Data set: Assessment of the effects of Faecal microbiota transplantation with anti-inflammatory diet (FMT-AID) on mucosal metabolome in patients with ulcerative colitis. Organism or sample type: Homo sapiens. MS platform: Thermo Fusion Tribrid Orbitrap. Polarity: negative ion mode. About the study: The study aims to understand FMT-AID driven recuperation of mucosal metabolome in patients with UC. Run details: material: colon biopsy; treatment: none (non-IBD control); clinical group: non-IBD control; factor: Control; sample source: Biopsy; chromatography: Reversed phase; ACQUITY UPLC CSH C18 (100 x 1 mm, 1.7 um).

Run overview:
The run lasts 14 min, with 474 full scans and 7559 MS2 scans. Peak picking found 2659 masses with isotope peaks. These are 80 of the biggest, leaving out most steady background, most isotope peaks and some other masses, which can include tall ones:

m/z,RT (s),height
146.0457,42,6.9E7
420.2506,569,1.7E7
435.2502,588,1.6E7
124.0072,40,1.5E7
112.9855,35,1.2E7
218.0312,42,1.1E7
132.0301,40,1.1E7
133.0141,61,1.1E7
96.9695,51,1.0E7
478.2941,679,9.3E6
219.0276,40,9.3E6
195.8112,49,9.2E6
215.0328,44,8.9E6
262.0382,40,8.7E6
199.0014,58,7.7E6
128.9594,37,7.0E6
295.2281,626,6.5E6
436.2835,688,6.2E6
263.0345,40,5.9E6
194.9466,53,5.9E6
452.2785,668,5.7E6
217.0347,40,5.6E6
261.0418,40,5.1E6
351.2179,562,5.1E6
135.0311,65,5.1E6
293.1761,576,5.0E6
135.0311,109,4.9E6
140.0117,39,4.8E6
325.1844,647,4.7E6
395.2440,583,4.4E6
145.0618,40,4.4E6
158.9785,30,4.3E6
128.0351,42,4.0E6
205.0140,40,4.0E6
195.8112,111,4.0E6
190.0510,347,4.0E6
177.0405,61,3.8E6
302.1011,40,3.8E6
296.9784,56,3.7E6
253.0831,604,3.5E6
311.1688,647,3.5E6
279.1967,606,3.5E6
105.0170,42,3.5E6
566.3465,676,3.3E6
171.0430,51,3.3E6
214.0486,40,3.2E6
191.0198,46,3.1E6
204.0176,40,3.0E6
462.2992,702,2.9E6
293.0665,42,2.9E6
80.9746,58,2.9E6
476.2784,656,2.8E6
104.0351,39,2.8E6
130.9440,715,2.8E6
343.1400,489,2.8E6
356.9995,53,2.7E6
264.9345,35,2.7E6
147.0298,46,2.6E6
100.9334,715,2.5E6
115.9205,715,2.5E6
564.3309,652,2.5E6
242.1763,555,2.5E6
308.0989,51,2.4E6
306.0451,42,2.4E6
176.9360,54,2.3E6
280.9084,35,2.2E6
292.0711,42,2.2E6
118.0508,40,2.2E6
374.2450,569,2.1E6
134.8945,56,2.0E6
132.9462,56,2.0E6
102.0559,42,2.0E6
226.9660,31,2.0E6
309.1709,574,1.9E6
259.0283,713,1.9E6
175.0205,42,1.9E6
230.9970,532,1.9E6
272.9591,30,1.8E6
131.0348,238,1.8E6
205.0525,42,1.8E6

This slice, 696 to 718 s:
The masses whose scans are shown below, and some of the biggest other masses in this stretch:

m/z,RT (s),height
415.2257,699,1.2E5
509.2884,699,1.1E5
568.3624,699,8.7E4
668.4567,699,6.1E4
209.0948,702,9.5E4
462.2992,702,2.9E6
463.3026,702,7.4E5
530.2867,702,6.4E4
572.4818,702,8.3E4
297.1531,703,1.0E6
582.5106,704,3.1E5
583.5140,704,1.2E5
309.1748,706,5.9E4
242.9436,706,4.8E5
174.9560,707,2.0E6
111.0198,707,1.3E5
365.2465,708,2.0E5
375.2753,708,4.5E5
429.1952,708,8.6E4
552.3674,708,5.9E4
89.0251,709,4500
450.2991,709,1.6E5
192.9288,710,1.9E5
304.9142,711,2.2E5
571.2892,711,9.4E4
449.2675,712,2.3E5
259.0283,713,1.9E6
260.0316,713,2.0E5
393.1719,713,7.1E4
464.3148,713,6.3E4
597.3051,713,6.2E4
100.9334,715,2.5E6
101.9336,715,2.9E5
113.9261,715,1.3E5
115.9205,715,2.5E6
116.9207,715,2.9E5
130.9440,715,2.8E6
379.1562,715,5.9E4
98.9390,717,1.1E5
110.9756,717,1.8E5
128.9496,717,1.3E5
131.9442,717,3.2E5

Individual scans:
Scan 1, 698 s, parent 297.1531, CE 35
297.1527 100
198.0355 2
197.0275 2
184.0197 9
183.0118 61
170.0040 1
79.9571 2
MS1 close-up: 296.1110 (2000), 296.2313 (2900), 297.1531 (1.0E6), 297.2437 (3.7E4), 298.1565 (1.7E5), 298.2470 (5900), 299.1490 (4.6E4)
Ion formula C16H25O3S-; adduct and structure open.
Assigned peaks:
  183.0118 C8H7O3S- loss of C8H18
  184.0197 C8H8O3S-•
  297.1527 precursor

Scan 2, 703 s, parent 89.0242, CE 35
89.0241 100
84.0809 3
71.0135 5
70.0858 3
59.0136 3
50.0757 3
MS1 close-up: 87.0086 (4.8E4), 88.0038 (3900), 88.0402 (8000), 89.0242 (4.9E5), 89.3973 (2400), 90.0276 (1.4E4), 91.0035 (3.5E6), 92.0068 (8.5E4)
Ion formula probably C3H5O3-. Possibly formed in the source.
Assigned peaks:
  59.0136 C2H3O2- loss of CH2O
  71.0135 C3H3O2- loss of H2O
  89.0241 precursor

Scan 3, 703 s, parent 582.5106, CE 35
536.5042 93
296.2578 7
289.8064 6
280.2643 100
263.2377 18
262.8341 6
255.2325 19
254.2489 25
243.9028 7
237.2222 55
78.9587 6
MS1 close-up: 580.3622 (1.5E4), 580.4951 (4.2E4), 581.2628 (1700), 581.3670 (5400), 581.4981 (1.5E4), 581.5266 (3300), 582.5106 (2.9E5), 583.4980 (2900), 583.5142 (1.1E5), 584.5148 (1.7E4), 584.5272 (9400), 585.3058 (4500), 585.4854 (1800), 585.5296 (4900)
Ion formula C35H68NO5-; adduct and structure open.
Assigned peaks:
  237.2222 C16H29O-
  254.2489 C16H32NO-
  255.2325 C16H31O2-
  263.2377 C18H31O-
  280.2643 C18H34NO-
  536.5042 C34H66NO3- loss of CH2O2

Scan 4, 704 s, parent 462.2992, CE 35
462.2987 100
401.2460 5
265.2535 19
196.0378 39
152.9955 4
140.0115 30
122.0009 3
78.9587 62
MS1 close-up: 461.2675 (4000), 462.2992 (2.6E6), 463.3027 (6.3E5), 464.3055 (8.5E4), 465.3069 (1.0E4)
Ion formula C23H45NO6P-; adduct and structure open. Class: Glycerophospholipids.
Assigned peaks:
  78.9587 O3P-
  122.0009 C2H5NO3P-
  140.0115 C2H7NO4P-
  152.9955 C3H6O5P-
  196.0378 C5H11NO5P-
  265.2535 C18H33O- loss of C5H12NO5P
  401.2460 C21H38O5P- loss of C2H7NO
  462.2987 precursor

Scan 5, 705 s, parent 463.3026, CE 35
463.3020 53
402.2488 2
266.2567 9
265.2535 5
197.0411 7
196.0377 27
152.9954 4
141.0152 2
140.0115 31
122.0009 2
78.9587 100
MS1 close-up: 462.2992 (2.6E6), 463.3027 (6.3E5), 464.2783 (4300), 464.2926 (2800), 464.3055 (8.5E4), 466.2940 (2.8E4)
Probably LPE O-18:2, C23H46NO6P, as [M-H]-. The selected precursor is its M+1 isotope peak.

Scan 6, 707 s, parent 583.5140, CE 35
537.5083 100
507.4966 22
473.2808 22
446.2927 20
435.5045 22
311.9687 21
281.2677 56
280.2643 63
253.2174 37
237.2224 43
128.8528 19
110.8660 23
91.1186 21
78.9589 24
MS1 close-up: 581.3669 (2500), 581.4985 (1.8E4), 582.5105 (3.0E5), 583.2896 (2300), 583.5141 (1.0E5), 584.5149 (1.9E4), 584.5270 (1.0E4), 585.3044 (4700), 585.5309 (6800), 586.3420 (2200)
Ion formula C35H68NO5-; adduct and structure open. The selected precursor is its M+1 isotope peak.

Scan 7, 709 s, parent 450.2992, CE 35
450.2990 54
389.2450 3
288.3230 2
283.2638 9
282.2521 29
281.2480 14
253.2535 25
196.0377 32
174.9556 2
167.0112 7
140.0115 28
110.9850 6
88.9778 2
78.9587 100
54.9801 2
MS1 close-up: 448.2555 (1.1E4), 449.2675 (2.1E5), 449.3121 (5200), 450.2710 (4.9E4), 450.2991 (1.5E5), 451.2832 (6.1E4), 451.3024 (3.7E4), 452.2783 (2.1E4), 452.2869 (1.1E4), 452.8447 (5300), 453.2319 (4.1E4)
Ion formula C22H45NO6P-; adduct and structure open. Class: Glycerophospholipids.
Assigned peaks:
  78.9587 O3P-
  110.9850 CH4O4P-
  140.0115 C2H7NO4P-
  167.0112 C4H8O5P-
  196.0377 C5H11NO5P-
  253.2535 C17H33O- loss of C5H12NO5P
  281.2480 C18H33O2- loss of C4H12NO4P
  283.2638 C18H35O2- loss of C4H10NO4P
  450.2990 precursor

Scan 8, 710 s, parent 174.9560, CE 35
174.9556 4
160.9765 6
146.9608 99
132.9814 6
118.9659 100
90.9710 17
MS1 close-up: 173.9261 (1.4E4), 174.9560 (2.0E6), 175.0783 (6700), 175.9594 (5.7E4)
Probably not a sample metabolite as such: calcium adduct ion, CaC3H3O6-.

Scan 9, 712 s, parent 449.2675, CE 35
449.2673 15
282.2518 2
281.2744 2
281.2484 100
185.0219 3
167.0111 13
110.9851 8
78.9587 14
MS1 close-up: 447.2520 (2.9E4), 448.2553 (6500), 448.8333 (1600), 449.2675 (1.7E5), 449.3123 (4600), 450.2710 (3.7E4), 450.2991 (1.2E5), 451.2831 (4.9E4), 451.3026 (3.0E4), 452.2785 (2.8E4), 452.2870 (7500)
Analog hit: LPE 18:1 | [M-H]- | delta -29.0265 | -CH3N. That gives C22H43O7P ([M-H]-).
Assigned peaks:
  78.9587 O3P-
  110.9851 CH4O4P-
  167.0111 C4H8O5P-
  185.0219 C4H10O6P-
  281.2484 C18H33O2- loss of C4H9O5P
  449.2673 precursor

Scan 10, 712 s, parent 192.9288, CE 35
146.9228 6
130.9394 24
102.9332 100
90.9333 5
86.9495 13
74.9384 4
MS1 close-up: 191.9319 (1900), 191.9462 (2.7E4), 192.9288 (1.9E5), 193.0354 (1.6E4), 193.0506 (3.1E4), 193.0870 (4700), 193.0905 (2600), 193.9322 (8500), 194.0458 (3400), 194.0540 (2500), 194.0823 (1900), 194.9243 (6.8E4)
Reads as inorganic or metal-containing ion.

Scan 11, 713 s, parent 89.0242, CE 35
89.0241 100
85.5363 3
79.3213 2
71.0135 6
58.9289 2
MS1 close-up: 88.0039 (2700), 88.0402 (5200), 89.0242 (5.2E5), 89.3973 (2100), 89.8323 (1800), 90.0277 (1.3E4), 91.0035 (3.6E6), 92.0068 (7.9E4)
[M-H]- of C3H6O3; a weak lead is Lactic acid, CC(O)C(=O)O or something close to it.

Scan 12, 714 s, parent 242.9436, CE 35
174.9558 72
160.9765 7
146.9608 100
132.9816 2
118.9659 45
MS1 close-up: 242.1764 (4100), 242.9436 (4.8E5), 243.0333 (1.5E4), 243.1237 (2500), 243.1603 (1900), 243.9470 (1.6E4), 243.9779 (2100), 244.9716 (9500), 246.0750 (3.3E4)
Reads as inorganic or metal-containing ion.

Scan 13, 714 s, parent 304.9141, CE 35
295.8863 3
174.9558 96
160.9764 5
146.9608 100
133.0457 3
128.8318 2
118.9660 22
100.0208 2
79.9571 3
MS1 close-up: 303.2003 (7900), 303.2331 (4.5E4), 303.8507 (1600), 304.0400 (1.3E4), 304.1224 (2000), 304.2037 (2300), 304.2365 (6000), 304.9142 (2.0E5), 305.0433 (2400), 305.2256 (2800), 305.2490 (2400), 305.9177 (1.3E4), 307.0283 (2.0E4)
Reads as inorganic or metal-containing ion.

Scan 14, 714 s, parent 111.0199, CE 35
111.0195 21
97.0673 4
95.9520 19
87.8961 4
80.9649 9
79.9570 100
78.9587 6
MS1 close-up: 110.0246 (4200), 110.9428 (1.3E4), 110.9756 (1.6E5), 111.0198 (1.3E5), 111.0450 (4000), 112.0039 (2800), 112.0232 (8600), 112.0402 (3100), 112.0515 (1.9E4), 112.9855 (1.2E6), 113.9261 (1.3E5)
Reads as inorganic or metal-containing ion. The spectrum may be mixed.

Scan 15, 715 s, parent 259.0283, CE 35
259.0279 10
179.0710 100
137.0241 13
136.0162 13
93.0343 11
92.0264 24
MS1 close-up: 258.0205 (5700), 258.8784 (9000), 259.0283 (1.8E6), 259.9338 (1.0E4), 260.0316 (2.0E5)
[M-H]- of C10H12O6S, probably propyl 4-hydroxybenzoate sulfate, CCCOC(=O)c1ccc(OS(=O)(=O)O)cc1.
Assigned peaks:
  92.0264 C6H4O-•
  93.0343 C6H5O- loss of C4H6O5S
  136.0162 C7H4O3-•
  137.0241 C7H5O3- loss of C3H6O3S
  179.0710 C10H11O3- (piece *Oc1ccc(C(=O)OCCC)cc1)
  259.0279 precursor
Chance of each structure for C10H12O6S [M-H]-:
  propyl 4-hydroxybenzoate sulfate, CCCOC(=O)c1ccc(OS(=O)(=O)O)cc1 0.76
  other 0.24

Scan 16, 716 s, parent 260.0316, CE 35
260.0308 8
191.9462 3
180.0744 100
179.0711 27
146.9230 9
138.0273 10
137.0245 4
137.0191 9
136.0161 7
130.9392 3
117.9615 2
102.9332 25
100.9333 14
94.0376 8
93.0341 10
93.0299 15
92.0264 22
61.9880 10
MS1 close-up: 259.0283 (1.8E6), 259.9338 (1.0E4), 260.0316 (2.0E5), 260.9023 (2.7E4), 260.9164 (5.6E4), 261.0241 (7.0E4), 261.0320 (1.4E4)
Ion formula C10H11O6S-; adduct and structure open. The selected precursor is its M+1 isotope peak.

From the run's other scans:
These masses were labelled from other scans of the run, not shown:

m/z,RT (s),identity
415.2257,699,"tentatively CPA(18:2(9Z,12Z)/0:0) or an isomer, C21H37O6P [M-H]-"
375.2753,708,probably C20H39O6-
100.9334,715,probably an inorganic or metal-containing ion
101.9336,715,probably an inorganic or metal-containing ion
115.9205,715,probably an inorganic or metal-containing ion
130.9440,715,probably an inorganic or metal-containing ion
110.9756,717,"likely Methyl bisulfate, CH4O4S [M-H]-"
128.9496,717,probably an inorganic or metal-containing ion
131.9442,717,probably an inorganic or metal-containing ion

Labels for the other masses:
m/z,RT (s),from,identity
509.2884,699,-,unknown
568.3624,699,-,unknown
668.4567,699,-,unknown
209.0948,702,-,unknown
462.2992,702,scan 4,C23H45NO6P-
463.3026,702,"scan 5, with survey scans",probably an isotope peak of 462.2992
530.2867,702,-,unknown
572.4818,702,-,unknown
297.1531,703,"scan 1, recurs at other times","C16H25O3S- (perhaps background, or a peak's tail)"
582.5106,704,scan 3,C35H68NO5-
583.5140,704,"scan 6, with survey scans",probably an isotope peak of 582.5106
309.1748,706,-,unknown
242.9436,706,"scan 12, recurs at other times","probably an inorganic or metal-containing ion (perhaps background, or a peak's tail)"
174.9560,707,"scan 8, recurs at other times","probably a calcium adduct ion (perhaps background, or a peak's tail)"
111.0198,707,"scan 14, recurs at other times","probably an inorganic or metal-containing ion (perhaps background, or a peak's tail)"
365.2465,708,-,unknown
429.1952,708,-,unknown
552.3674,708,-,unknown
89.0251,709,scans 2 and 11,"tentatively Lactic acid or an isomer, C3H6O3 [M-H]-"
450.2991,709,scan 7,C22H45NO6P-
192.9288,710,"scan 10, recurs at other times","probably an inorganic or metal-containing ion (perhaps background, or a peak's tail)"
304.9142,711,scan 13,probably an inorganic or metal-containing ion
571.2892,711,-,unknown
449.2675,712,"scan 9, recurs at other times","probably C22H43O7P [M-H]- (perhaps background, or a peak's tail)"
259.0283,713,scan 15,"likely propyl 4-hydroxybenzoate sulfate, C10H12O6S [M-H]-"
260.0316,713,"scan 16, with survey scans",probably an isotope peak of 259.0283
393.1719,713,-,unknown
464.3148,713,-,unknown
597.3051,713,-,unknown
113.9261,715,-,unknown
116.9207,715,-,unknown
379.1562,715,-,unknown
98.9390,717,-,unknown